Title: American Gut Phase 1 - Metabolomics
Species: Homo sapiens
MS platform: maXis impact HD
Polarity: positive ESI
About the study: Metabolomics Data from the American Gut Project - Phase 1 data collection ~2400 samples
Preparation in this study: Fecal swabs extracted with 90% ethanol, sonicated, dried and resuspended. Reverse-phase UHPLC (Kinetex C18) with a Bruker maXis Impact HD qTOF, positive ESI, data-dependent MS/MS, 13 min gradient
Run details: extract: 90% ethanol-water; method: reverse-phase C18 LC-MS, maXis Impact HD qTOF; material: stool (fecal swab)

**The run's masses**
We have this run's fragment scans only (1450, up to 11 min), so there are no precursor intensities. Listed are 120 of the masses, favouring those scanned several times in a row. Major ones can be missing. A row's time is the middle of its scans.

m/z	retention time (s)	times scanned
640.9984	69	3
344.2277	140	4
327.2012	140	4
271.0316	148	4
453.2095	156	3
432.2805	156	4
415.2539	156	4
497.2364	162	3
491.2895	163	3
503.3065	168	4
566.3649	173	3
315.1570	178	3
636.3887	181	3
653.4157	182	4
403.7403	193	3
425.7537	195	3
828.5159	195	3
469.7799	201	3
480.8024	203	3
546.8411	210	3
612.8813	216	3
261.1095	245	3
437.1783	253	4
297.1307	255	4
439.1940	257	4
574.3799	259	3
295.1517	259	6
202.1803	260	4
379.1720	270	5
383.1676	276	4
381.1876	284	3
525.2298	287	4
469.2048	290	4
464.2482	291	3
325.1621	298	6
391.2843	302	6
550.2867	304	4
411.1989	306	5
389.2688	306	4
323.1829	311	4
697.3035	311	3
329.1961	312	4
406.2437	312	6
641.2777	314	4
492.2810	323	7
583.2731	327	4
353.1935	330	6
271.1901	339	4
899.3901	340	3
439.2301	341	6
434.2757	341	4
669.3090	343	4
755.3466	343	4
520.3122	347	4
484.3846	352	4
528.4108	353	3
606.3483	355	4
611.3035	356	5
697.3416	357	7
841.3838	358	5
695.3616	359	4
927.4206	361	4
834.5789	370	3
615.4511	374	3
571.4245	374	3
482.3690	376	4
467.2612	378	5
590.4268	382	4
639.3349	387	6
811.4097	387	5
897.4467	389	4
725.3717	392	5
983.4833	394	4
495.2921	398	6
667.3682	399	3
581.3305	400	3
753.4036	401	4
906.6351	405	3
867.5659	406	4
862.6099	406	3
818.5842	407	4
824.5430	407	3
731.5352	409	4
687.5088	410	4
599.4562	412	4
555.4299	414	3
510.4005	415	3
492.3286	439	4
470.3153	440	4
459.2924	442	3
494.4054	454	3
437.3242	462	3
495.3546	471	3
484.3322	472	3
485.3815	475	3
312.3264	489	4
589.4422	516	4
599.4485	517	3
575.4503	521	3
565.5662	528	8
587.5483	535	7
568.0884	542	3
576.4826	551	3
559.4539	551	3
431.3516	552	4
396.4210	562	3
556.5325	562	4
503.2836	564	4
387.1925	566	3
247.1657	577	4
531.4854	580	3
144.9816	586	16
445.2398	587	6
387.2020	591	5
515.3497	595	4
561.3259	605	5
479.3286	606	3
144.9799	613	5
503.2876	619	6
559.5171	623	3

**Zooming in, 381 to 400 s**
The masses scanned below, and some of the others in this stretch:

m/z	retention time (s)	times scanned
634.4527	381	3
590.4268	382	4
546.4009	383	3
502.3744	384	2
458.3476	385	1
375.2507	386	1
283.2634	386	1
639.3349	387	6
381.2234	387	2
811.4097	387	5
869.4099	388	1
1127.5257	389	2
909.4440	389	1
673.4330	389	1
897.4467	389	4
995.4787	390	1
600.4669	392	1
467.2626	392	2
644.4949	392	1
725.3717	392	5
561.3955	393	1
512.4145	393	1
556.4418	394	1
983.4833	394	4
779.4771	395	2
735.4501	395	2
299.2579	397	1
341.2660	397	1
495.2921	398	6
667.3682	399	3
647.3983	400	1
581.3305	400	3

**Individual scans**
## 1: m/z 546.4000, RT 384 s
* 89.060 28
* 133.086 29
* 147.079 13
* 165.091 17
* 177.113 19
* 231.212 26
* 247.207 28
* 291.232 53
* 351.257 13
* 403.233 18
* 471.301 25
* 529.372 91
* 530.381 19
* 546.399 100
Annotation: Best ion formula, uncertain: C29H56NO8+. (p = 0.89).
Peak formulas, by exact mass: 147.079 = C10H11O+ | 165.091 = C10H13O2+ | 231.212 = C17H27+ | 247.207 = C17H27O+ | 291.232 = C19H31O2+ | 403.233 = C20H35O8+ | 529.372 = C29H53O8+ loss of NH3 | 546.399 = precursor

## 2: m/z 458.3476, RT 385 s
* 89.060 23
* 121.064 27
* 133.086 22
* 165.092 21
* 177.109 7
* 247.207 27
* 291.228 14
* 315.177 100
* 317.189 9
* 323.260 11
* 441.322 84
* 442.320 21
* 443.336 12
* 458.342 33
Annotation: Best ion formula, uncertain: C25H48NO6+. A better scan would help confirm this.

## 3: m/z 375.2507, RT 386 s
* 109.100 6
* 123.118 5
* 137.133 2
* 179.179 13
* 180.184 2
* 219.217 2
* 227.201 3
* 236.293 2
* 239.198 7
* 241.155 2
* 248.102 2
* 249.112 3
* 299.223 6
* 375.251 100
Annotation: Best ion formula, uncertain: C21H36NaO4+. (p = 0.56).
Peak formulas, by exact mass: 137.133 = C10H17+ | 179.179 = C13H23+ | 227.201 = C14H27O2+ | 239.198 = C13H28NaO2+ | 241.155 = C15H22NaO+ | 248.102 = C12H17NaO4+• | 299.223 = C17H31O4+ loss of C4H5Na | 375.251 = precursor

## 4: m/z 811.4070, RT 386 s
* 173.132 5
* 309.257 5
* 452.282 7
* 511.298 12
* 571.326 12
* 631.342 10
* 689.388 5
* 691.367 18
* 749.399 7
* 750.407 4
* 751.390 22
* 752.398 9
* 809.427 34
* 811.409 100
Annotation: Best ion formula, uncertain: C39H64NaO16+. (p = 0.58).
Peak formulas, by exact mass: 173.132 = C13H17+ | 309.257 = C23H33+ | 571.326 = C31H48NaO8+ | 631.342 = C33H52NaO10+ | 811.409 = precursor

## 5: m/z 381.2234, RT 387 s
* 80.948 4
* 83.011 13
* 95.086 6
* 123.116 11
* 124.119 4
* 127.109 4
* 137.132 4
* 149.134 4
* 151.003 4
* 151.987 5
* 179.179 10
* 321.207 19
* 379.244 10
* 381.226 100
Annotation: Best ion formula, uncertain: C19H34NaO6+. A better scan would help confirm this. (p = 0.73).
Peak formulas, by exact mass: 83.011 = C2H4NaO2+ | 95.086 = C7H11+ | 123.116 = C9H15+ | 137.132 = C10H17+ | 179.179 = C13H23+ | 321.207 = C19H29O4+ | 381.226 = precursor

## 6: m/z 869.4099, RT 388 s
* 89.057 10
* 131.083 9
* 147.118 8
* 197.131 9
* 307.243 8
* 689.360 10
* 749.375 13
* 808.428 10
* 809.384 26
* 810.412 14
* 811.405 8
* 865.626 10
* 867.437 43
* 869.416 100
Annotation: Neutral losses: C2H4O2 to 809.384.

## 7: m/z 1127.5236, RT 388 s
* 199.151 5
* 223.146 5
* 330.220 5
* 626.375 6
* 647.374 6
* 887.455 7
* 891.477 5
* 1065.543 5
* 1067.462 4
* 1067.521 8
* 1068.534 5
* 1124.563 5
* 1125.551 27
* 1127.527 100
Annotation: Best ion formula, uncertain: C53H84NaO24+. A better scan would help confirm this.

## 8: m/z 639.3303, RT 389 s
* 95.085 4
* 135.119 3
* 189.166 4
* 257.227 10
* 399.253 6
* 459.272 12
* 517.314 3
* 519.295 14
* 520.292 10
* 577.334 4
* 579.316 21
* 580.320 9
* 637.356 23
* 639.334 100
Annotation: Best ion formula, uncertain: C31H52NaO12+. A better scan would help confirm this. (p = 0.78).
Peak formulas, by exact mass: 95.085 = C7H11+ | 257.227 = C19H29+ | 459.272 = C25H40NaO6+ | 519.295 = C29H43O8+ | 577.334 = C30H50NaO9+ loss of CH2O3 | 639.334 = precursor

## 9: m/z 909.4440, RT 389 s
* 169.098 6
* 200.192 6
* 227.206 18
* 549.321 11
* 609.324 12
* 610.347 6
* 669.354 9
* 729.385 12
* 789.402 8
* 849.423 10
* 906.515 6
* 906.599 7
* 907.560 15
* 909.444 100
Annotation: Best ion formula, uncertain: C44H70NaO18+. (p = 0.57).
Peak formulas, by exact mass: 549.321 = C25H50NaO11+ | 610.347 = C34H51NaO8+• | 669.354 = C27H57O18+ | 849.423 = C42H66NaO16+ loss of C2H4O2 | 909.444 = precursor

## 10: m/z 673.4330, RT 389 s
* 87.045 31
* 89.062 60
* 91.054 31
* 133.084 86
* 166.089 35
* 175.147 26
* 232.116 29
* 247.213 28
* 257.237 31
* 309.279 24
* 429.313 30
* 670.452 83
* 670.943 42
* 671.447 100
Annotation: By mass alone: 91.054 C7H7+. Often a marker: 91.054 (benzyl or tropylium); isomers are possible.

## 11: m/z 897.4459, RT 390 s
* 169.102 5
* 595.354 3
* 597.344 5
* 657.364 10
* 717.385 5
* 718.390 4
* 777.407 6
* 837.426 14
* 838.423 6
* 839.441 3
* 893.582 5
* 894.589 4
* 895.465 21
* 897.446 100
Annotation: Best ion formula, uncertain: C43H70NaO18+. A better scan would help confirm this. (p = 0.79).
Peak formulas, by exact mass: 169.102 = C13H13+ | 718.390 = C37H59NaO12+• | 777.407 = C41H61O14+ | 897.446 = precursor

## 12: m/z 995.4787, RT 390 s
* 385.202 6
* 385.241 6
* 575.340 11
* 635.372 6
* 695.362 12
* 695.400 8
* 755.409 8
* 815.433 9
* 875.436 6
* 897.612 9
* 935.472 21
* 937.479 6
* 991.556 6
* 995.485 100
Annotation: Best ion formula, uncertain: C48H76NaO20+. A better scan would help confirm this.

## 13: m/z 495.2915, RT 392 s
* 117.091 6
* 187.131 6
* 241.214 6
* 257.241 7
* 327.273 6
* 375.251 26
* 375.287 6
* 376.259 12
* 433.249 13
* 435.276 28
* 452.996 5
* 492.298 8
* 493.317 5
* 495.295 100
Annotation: Best ion formula, uncertain: C25H44NaO8+. A better scan would help confirm this.

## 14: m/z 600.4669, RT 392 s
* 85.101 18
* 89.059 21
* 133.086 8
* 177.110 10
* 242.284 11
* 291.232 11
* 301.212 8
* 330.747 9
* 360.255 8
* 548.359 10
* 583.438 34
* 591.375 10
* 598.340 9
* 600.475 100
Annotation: Neutral losses: NH3 to 583.438. By mass alone: 133.086 C6H13O3+, 89.059 C4H9O2+, 85.101 C6H13+. Often a marker: 133.086 (polyethylene glycol unit), 89.059 (polyethylene glycol unit); isomers are possible.

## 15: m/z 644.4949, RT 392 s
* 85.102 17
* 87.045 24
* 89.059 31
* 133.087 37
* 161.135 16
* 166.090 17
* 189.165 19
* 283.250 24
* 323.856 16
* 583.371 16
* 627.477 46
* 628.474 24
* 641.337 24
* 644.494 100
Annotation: Best ion formula, uncertain: C32H70NO11+.

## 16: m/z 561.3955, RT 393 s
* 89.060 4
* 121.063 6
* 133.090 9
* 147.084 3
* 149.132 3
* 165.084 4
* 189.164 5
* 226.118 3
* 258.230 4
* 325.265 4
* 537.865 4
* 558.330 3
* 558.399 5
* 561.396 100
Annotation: Best ion formula, uncertain: C28H58NaO9+.

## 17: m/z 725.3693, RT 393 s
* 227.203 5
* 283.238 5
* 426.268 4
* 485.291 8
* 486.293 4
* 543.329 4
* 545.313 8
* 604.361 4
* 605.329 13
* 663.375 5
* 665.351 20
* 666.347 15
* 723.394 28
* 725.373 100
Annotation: Best ion formula, uncertain: C35H58NaO14+. A better scan would help confirm this.

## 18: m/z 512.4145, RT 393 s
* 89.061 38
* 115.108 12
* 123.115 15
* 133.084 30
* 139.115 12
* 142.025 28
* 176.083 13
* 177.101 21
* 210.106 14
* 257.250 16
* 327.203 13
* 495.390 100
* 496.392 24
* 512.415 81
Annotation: Best ion formula, uncertain: C26H58NO8+. A better scan would help confirm this.

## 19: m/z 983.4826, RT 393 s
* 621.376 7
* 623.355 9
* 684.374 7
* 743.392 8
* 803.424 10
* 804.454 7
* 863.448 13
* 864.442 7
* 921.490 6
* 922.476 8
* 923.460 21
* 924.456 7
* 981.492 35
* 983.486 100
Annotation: Ion formula C47H76NaO20+; adduct and structure open. A better scan would help confirm this. (p = 0.91).
Peak formulas, by exact mass: 621.376 = C36H54NaO7+ | 623.355 = C35H52NaO8+ | 684.374 = C35H56O13+• | 864.442 = C43H69NaO16+• | 923.460 = C45H72NaO18+ loss of C2H4O2 | 983.486 = precursor

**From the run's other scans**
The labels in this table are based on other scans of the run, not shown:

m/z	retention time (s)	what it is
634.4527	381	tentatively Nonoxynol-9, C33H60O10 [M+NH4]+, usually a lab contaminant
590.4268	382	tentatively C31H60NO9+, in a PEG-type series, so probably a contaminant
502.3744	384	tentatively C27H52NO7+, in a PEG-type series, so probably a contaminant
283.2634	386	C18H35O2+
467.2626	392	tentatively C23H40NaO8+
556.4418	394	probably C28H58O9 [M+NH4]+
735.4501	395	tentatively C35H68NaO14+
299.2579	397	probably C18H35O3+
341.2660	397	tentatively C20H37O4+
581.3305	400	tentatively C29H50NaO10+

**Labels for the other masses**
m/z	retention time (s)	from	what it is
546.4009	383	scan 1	tentatively C29H56NO8+, in a PEG-type series, so probably a contaminant
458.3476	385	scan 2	tentatively C25H48NO6+, in a PEG-type series, so probably a contaminant
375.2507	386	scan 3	tentatively C21H36NaO4+
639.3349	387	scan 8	tentatively C31H52NaO12+
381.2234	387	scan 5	tentatively C19H34NaO6+
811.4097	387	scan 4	tentatively C39H64NaO16+
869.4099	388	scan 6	not assigned
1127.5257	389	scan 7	tentatively C53H84NaO24+
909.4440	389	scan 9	tentatively C44H70NaO18+
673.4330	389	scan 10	not assigned
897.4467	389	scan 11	tentatively C43H70NaO18+
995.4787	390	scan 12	tentatively C48H76NaO20+
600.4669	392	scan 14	not assigned
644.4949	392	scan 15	tentatively C32H70NO11+
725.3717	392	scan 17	tentatively C35H58NaO14+
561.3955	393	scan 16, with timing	probably [M+Na]+ of the molecule that gives 556.4418 (C28H58O9)
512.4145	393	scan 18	tentatively C26H58NO8+
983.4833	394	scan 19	probably C47H76NaO20+
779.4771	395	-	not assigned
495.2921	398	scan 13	tentatively C25H44NaO8+
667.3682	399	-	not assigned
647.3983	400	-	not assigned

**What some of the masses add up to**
- At 394 s, 2 masses probably come from one molecule, C28H58O9: 556.4418 [M+NH4]+ and 561.3955 [M+Na]+.